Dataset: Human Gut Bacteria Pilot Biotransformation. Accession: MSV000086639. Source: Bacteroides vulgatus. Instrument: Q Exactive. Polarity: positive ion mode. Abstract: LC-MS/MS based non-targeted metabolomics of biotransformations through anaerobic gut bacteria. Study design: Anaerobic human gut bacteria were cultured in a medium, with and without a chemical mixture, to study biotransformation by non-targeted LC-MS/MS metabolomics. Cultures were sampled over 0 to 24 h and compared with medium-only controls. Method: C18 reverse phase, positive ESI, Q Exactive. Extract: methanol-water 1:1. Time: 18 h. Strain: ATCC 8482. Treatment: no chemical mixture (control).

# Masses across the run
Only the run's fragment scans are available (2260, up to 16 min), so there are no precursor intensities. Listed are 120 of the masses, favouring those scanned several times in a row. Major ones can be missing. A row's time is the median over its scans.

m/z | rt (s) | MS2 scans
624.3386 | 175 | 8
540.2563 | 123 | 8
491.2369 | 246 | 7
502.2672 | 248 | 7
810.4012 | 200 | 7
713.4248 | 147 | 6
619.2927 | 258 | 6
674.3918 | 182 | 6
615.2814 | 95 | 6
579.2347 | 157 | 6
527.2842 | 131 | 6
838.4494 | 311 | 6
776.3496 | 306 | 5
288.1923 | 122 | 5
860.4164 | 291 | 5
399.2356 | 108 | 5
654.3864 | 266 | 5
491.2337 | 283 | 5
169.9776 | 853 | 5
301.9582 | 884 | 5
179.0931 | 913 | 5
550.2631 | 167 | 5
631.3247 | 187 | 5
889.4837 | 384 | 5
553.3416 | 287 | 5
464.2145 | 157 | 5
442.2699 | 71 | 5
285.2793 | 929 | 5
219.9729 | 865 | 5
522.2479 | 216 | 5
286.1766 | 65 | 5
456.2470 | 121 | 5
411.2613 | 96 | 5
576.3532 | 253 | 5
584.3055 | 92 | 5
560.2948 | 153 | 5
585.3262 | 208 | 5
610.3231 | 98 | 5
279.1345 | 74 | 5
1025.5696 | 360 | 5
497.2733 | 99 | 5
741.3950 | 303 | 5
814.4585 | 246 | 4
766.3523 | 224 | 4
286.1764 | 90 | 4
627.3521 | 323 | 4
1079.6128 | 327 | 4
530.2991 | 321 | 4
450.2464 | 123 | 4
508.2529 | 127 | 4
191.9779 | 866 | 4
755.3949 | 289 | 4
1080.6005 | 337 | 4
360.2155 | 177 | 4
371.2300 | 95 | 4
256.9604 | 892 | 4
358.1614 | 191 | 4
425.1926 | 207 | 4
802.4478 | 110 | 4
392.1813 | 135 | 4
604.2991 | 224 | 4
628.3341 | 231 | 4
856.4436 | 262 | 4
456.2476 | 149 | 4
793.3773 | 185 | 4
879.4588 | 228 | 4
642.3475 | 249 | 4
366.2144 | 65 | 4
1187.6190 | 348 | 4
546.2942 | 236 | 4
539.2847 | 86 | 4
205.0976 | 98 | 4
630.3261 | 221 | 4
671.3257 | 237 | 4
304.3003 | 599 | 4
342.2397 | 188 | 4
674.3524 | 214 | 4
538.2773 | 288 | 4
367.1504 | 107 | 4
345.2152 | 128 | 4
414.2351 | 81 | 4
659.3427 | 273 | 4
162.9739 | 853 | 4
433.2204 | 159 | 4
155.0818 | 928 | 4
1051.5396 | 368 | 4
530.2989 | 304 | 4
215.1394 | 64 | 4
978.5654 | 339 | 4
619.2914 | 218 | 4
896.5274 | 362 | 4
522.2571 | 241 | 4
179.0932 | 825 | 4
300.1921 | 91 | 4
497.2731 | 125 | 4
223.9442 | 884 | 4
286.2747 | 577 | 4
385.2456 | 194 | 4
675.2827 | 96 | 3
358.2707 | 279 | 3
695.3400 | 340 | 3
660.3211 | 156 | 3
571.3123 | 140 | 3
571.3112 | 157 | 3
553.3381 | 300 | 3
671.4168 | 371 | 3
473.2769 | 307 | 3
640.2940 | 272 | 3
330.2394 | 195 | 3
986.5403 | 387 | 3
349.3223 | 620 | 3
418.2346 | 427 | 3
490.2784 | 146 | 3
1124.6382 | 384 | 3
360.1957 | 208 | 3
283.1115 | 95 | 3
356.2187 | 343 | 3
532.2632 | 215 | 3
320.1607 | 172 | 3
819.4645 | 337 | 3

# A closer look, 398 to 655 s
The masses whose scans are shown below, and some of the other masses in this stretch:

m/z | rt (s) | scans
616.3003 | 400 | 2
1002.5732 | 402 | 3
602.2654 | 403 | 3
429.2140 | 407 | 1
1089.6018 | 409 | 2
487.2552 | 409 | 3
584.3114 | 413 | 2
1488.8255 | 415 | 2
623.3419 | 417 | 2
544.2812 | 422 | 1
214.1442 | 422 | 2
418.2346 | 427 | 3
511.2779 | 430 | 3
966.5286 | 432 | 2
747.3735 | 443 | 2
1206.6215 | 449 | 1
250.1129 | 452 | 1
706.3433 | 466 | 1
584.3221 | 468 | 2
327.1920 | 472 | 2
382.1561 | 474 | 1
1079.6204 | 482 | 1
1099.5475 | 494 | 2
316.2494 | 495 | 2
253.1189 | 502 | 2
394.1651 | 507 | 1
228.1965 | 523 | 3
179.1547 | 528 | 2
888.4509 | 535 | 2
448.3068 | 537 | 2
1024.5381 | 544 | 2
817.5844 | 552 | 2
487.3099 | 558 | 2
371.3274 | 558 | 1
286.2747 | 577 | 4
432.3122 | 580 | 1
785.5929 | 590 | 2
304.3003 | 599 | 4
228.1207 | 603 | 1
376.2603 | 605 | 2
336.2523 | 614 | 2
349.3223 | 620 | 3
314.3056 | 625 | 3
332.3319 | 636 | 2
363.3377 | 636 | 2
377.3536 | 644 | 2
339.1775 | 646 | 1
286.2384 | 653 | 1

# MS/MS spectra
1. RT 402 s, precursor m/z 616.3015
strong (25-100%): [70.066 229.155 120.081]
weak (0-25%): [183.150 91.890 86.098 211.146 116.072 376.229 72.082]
Ion C30H42N5O9+, likely [M+H]+ of C30H41N5O9; structure open.
Possible structures for C30H41N5O9 [M+H]+ (probability): CCC(C)C(NC(=O)C1CCCN1C(=O)C(Cc1ccccc1)NC(=O)C(CCC(=O)O)NC(=O)C1CCC(=O)N1)C(=O)O (in silico) 12%; CC(C)CC(NC(=O)C1CCCN1C(=O)C(Cc1ccccc1)NC(=O)C(CCC(=O)O)NC(=O)C1CCC(=O)N1)C(=O)O (in silico) 9%; none of these 79%

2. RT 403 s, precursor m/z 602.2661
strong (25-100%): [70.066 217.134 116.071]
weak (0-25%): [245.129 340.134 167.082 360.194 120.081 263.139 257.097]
Fragment formulas: 217.134 C13H17N2O+, 116.071 C5H10NO2+, 70.066 C4H8N+. Ion C29H40N5O7S+, likely [M+H]+ of C29H39N5O7S; structure open. Class: Polypeptides.
Possible structures for C29H39N5O7S [M+H]+ (probability): CSCCC(NC(=O)C1CCC(=O)N1)C(=O)N1CCCC1C(=O)NC(Cc1ccccc1)C(=O)N1CCCC1C(=O)O (in silico) 21%; none of these 79%

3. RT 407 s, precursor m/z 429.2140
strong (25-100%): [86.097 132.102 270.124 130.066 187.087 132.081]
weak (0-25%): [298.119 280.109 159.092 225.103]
Ion C22H29N4O5+, likely [M+H]+ of C22H28N4O5; structure open. Class: Carboxylic acids and derivatives.
Possible structures for C22H28N4O5 [M+H]+ (probability): CC(C)CC(NC(=O)C(Cc1c[nH]c2ccccc12)NC(=O)C1CCC(=O)N1)C(=O)O (in silico) 8%; CCC(C)C(NC(=O)C(Cc1c[nH]c2ccccc12)NC(=O)C1CCC(=O)N1)C(=O)O (in silico) 6%; none of these 86%

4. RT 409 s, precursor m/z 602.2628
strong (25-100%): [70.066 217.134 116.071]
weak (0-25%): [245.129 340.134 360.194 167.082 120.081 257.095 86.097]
Fragment formulas: 340.134 C15H22N3O4S+, 245.129 C14H17N2O2+, 217.134 C13H17N2O+, 167.082 C8H11N2O2+, 116.071 C5H10NO2+, 70.066 C4H8N+. Ion C29H40N5O7S+, likely [M+H]+ of C29H39N5O7S; structure open. Class: Polypeptides.
Possible structures for C29H39N5O7S [M+H]+ (probability): CSCCC(NC(=O)C1CCC(=O)N1)C(=O)N1CCCC1C(=O)NC(Cc1ccccc1)C(=O)N1CCCC1C(=O)O (in silico) 21%; none of these 79%

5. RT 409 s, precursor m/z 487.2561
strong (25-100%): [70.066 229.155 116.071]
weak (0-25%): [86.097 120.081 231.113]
Fragment formulas: 229.155 C11H21N2O3+, 70.066 C4H8N+. Composition C25H35N4O6+; not identified further.

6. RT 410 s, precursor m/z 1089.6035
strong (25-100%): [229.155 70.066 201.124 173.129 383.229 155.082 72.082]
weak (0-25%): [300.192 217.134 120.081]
Peaks explained: 229.155 C11H21N2O3+, 201.124 C9H17N2O3+, 70.066 C4H8N+. Ion C55H81N10O13+, likely [M+H]+ of C55H80N10O13; structure open.
Possible structures for C55H80N10O13 [M+H]+ (probability): CCC(C)C(NC(=O)C1CCCN1C(=O)CNC(=O)C1CCCN1C(=O)C(Cc1ccccc1)NC(=O)C1CCCN1C(=O)C(Cc1ccc(O)cc1)NC(=O)C(NC(=O)C(CC(C)C)NC(=O)C(N)CO)C(C)C)C(=O)O 49%; none of these 51%

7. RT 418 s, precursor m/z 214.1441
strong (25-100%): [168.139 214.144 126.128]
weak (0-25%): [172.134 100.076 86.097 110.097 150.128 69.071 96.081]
Fragments: 172.134 C9H18NO2+, 168.139 C10H18NO+, 126.128 C8H16N+, 110.097 C7H12N+, 100.076 C5H10NO+, 86.097 C5H12N+. Ion C11H20NO3+, likely [M+H]+ of C11H19NO3; structure open. Class: Carboxylic acids and derivatives.
Possible structures for C11H19NO3 [M+H]+ (probability): 4-methyl-2-[[(Z)-4-oxopent-2-en-2-yl]amino]pentanoic acid, CC(=O)C=C(C)NC(CC(C)C)C(=O)O 30%; CCC(C)C(NC(C)=CC(C)=O)C(=O)O (in silico) 3%; none of these 67%

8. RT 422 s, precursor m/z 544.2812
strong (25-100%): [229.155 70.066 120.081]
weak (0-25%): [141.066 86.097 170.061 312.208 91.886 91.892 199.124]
Assigned ions: 229.155 C11H21N2O3+, 120.081 C8H10N+, 70.066 C4H8N+. Ion C27H38N5O7+, likely [M+H]+ of C27H37N5O7; structure open. Class: Polypeptides.

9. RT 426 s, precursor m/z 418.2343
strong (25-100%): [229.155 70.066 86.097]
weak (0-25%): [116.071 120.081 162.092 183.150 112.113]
Ion C22H32N3O5+, likely [M+H]+ of C22H31N3O5; structure open.
Possible structures for C22H31N3O5 [M+H]+ (probability): CC(=O)NC(Cc1ccccc1)C(=O)NC(CC(C)C)C(=O)N1CCCC1C(=O)O (in silico) 10%; none of these 90%

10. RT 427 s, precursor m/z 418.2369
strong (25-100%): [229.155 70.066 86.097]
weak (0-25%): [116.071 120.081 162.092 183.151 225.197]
Fragment formulas: 229.155 C11H21N2O3+, 86.097 C5H12N+, 70.066 C4H8N+. Ion C22H32N3O5+, likely [M+H]+ of C22H31N3O5; structure open.
Possible structures for C22H31N3O5 [M+H]+ (probability): CC(=O)NC(Cc1ccccc1)C(=O)NC(CC(C)C)C(=O)N1CCCC1C(=O)O (in silico) 10%; none of these 90%

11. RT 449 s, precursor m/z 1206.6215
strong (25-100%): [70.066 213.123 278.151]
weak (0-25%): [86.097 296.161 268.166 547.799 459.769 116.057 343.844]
Fragments with one fitting formula: 86.097 C5H12N+, 70.066 C4H8N+.

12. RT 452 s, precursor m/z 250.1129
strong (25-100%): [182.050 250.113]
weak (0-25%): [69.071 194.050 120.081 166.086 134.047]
Assigned ions: 194.050 C7H8N5S+, 182.050 C6H8N5S+, 120.081 C8H10N+, 69.071 C5H9+. [M+H]+ of C11H15N5S; best candidate, uncertain: N-(3-methylbut-2-enyl)-2-methylsulfanyl-7H-purin-6-amine, CSc1nc(NCC=C(C)C)c2[nH]cnc2n1.
Possible structures for C11H15N5S [M+H]+ (probability): N-(3-methylbut-2-enyl)-2-methylsulfanyl-7H-purin-6-amine, CSc1nc(NCC=C(C)C)c2[nH]cnc2n1 60%; none of these 40%

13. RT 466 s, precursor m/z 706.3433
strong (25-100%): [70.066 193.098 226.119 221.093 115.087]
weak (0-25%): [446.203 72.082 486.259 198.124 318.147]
Fragments with one fitting formula: 115.087 C5H11N2O+, 72.082 C4H10N+, 70.066 C4H8N+.

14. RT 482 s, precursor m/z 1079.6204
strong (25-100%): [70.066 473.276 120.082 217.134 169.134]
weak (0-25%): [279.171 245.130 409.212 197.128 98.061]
Fragments with one fitting formula: 169.134 C9H17N2O+, 120.082 C8H10N+, 98.061 C5H8NO+, 70.066 C4H8N+.

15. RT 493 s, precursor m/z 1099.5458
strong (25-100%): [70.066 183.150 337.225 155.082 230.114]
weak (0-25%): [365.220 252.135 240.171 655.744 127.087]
Fragments with one fitting formula: 155.082 C7H11N2O2+, 127.087 C6H11N2O+, 70.066 C4H8N+.

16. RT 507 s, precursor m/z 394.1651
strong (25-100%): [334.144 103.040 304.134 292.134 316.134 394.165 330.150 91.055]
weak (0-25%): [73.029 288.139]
Assigned ions: 334.144 C21H20NO3+, 330.150 C22H20NO2+, 316.134 C21H18NO2+, 304.134 C20H18NO2+, 292.134 C19H18NO2+, 103.040 C4H7O3+. Ion C23H24NO5+, likely [M+H]+ of C23H23NO5; structure open.

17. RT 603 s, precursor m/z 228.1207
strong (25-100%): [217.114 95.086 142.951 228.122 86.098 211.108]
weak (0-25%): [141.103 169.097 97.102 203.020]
Fragments with one fitting formula: 97.102 C7H13+.

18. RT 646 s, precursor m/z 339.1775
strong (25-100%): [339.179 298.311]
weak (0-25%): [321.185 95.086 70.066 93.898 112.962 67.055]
Fragments with one fitting formula: 95.086 C7H11+, 67.055 C5H7+.

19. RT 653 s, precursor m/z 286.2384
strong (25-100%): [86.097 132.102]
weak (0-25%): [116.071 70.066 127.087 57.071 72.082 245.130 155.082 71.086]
Assigned ions: 132.102 C6H14NO2+, 116.071 C5H10NO2+, 86.097 C5H12N+, 70.066 C4H8N+. [M+H]+ of C16H31NO3; a weak lead is 2-(decanoylamino)hexanoic acid, CCCCCCCCCC(=O)NC(CCCC)C(=O)O or something close to it. Class: Carboxylic acids and derivatives.

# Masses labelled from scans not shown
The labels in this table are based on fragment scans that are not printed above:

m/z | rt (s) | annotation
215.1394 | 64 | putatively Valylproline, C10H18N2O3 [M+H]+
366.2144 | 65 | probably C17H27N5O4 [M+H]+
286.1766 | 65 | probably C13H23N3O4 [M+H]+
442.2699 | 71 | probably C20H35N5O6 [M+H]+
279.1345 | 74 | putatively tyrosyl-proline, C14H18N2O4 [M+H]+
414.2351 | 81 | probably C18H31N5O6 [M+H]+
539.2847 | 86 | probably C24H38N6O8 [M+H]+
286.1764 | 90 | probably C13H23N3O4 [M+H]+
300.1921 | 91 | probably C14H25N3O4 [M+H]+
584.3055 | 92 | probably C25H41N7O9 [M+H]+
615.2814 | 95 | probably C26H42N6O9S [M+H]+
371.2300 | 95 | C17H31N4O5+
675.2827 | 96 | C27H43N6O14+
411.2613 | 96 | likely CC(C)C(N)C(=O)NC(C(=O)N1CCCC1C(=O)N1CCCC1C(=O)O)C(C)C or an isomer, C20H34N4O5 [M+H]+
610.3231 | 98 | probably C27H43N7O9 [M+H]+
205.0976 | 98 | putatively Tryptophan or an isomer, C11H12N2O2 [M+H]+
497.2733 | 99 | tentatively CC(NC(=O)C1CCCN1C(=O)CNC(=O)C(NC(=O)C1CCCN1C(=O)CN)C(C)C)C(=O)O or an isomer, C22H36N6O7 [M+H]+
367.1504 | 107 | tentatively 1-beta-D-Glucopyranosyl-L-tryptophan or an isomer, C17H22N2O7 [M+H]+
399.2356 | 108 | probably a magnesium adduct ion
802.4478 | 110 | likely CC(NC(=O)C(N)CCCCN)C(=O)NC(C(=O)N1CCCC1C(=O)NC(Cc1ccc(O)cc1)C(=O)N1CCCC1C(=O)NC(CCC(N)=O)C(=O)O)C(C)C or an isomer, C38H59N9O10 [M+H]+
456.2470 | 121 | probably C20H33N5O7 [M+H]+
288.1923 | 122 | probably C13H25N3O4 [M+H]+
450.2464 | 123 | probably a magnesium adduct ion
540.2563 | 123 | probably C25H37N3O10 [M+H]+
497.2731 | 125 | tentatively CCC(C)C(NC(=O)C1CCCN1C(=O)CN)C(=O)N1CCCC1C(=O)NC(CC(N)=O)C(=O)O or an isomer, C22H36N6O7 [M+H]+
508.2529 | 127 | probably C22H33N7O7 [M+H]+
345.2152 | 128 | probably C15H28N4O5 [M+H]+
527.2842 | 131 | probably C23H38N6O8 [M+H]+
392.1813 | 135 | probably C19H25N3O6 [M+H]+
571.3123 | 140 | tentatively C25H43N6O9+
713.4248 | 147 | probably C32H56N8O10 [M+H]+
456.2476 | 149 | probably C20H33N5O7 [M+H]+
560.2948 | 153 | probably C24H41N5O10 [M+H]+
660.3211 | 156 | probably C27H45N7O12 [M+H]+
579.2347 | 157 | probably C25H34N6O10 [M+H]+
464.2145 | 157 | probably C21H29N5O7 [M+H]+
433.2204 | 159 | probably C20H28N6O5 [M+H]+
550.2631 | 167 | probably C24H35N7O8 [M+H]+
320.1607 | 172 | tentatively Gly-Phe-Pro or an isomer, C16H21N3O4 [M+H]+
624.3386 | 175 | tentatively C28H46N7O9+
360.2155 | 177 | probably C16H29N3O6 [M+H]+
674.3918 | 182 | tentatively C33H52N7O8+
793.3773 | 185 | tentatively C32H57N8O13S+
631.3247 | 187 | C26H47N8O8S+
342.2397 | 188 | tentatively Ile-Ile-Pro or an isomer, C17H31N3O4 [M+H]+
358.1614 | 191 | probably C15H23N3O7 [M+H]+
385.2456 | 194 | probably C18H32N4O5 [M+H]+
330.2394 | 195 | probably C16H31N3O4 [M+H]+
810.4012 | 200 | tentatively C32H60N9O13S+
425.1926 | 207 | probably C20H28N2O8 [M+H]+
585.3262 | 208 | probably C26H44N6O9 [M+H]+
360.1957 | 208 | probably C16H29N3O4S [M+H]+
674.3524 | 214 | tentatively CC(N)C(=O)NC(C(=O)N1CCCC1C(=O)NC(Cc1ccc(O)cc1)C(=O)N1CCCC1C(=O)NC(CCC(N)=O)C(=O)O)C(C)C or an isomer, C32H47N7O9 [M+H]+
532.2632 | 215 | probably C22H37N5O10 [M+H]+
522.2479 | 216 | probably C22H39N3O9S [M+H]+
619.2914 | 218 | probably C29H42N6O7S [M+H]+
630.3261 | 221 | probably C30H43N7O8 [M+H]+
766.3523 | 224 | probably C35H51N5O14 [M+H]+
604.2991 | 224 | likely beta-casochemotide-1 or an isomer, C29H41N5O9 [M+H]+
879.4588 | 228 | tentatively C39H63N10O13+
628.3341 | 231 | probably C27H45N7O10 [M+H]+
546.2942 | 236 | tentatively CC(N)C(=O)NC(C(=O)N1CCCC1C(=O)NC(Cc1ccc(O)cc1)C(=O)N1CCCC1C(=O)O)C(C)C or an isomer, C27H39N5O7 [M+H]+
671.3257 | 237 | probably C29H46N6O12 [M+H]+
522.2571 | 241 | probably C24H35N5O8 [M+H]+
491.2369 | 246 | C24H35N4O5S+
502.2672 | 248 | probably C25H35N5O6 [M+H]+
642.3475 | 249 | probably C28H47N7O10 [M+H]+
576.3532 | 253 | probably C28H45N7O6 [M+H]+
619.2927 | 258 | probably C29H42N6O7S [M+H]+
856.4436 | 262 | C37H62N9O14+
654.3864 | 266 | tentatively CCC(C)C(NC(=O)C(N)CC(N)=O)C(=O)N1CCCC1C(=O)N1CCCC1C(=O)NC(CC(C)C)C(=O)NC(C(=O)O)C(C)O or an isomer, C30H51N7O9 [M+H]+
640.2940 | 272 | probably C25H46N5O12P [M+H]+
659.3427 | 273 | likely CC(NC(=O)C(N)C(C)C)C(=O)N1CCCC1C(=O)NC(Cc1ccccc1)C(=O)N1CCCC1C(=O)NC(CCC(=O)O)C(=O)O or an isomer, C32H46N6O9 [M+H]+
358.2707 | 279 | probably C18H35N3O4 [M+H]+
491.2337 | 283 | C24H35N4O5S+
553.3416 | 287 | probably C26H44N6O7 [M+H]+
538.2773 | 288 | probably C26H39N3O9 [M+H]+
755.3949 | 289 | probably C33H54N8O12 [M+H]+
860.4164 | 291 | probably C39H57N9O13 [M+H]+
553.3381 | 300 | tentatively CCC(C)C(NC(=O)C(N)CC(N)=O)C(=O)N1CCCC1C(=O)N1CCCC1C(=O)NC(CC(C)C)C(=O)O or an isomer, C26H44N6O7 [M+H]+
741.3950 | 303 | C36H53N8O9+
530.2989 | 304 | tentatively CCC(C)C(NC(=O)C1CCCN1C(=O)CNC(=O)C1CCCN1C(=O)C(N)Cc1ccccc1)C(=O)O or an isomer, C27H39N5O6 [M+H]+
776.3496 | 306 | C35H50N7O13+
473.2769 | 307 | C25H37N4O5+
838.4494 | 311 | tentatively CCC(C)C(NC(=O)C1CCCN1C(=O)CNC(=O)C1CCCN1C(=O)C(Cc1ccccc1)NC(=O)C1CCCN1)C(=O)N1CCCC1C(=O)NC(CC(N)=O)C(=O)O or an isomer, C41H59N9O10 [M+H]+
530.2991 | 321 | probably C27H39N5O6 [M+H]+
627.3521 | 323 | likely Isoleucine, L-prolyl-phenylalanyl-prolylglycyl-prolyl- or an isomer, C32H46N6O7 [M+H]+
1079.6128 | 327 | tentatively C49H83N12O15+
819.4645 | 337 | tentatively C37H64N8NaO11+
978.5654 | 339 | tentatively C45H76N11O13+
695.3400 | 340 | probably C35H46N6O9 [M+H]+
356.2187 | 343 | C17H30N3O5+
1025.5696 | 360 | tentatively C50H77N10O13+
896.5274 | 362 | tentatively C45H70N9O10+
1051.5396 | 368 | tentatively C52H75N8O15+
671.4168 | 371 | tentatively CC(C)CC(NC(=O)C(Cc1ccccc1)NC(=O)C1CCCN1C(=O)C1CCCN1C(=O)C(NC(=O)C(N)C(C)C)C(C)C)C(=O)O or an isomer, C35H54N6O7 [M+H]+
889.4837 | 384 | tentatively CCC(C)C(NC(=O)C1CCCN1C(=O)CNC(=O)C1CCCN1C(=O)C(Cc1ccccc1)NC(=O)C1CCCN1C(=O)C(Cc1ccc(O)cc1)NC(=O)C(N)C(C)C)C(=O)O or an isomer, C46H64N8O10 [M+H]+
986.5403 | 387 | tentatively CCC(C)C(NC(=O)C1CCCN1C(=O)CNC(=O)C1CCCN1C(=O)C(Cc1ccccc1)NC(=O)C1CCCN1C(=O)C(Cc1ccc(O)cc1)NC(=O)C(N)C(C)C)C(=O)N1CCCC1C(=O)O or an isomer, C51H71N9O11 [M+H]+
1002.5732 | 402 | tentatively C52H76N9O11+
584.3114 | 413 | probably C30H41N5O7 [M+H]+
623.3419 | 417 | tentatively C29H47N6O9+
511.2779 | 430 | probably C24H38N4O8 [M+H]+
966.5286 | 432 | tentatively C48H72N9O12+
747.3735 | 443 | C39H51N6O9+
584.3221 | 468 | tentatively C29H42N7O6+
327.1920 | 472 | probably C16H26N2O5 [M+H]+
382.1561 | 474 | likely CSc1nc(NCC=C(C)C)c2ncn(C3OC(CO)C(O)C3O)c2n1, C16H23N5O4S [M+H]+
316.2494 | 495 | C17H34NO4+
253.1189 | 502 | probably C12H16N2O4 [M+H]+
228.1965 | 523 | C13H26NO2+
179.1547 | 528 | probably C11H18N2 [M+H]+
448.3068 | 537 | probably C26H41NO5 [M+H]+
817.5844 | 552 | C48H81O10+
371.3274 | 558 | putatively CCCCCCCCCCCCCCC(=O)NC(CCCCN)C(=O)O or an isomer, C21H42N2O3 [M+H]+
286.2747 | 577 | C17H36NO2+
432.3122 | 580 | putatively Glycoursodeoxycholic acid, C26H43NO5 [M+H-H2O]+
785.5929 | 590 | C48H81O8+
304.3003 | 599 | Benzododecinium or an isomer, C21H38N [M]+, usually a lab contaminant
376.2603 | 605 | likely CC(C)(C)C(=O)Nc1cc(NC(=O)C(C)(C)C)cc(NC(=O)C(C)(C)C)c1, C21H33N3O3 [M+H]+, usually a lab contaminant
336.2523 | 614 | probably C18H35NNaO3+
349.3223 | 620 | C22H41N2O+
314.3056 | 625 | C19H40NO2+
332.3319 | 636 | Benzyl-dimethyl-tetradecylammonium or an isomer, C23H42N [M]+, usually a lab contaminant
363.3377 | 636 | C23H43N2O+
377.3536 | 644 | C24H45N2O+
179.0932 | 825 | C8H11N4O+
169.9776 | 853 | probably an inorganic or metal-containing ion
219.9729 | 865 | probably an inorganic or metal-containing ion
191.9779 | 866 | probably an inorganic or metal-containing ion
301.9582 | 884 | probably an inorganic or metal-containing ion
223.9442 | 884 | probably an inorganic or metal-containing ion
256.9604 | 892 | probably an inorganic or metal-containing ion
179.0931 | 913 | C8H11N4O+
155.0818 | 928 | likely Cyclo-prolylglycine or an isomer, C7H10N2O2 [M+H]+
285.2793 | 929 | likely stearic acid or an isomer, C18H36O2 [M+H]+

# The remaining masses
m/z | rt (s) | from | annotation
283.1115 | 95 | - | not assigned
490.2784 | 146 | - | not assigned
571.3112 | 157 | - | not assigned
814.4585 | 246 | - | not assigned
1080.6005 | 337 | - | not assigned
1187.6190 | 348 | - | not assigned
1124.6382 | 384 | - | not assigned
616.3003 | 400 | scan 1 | probably C30H41N5O9 [M+H]+
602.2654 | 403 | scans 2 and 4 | probably C29H39N5O7S [M+H]+
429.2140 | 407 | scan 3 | probably C22H28N4O5 [M+H]+
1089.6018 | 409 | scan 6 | probably C55H80N10O13 [M+H]+
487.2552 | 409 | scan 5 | C25H35N4O6+
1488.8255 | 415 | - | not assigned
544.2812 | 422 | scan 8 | probably C27H37N5O7 [M+H]+
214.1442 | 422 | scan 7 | probably C11H19NO3 [M+H]+
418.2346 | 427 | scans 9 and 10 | probably C22H31N3O5 [M+H]+
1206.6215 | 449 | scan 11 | not assigned
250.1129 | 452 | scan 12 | tentatively N-(3-methylbut-2-enyl)-2-methylsulfanyl-7H-purin-6-amine, C11H15N5S [M+H]+
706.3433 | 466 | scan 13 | not assigned
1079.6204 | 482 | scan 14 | not assigned
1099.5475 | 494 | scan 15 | not assigned
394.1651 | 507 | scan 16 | probably C23H23NO5 [M+H]+
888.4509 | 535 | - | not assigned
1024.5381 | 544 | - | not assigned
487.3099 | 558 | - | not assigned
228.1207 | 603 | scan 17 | not assigned
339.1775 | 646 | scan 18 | not assigned
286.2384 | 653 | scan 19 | tentatively 2-(decanoylamino)hexanoic acid or an isomer, C16H31NO3 [M+H]+
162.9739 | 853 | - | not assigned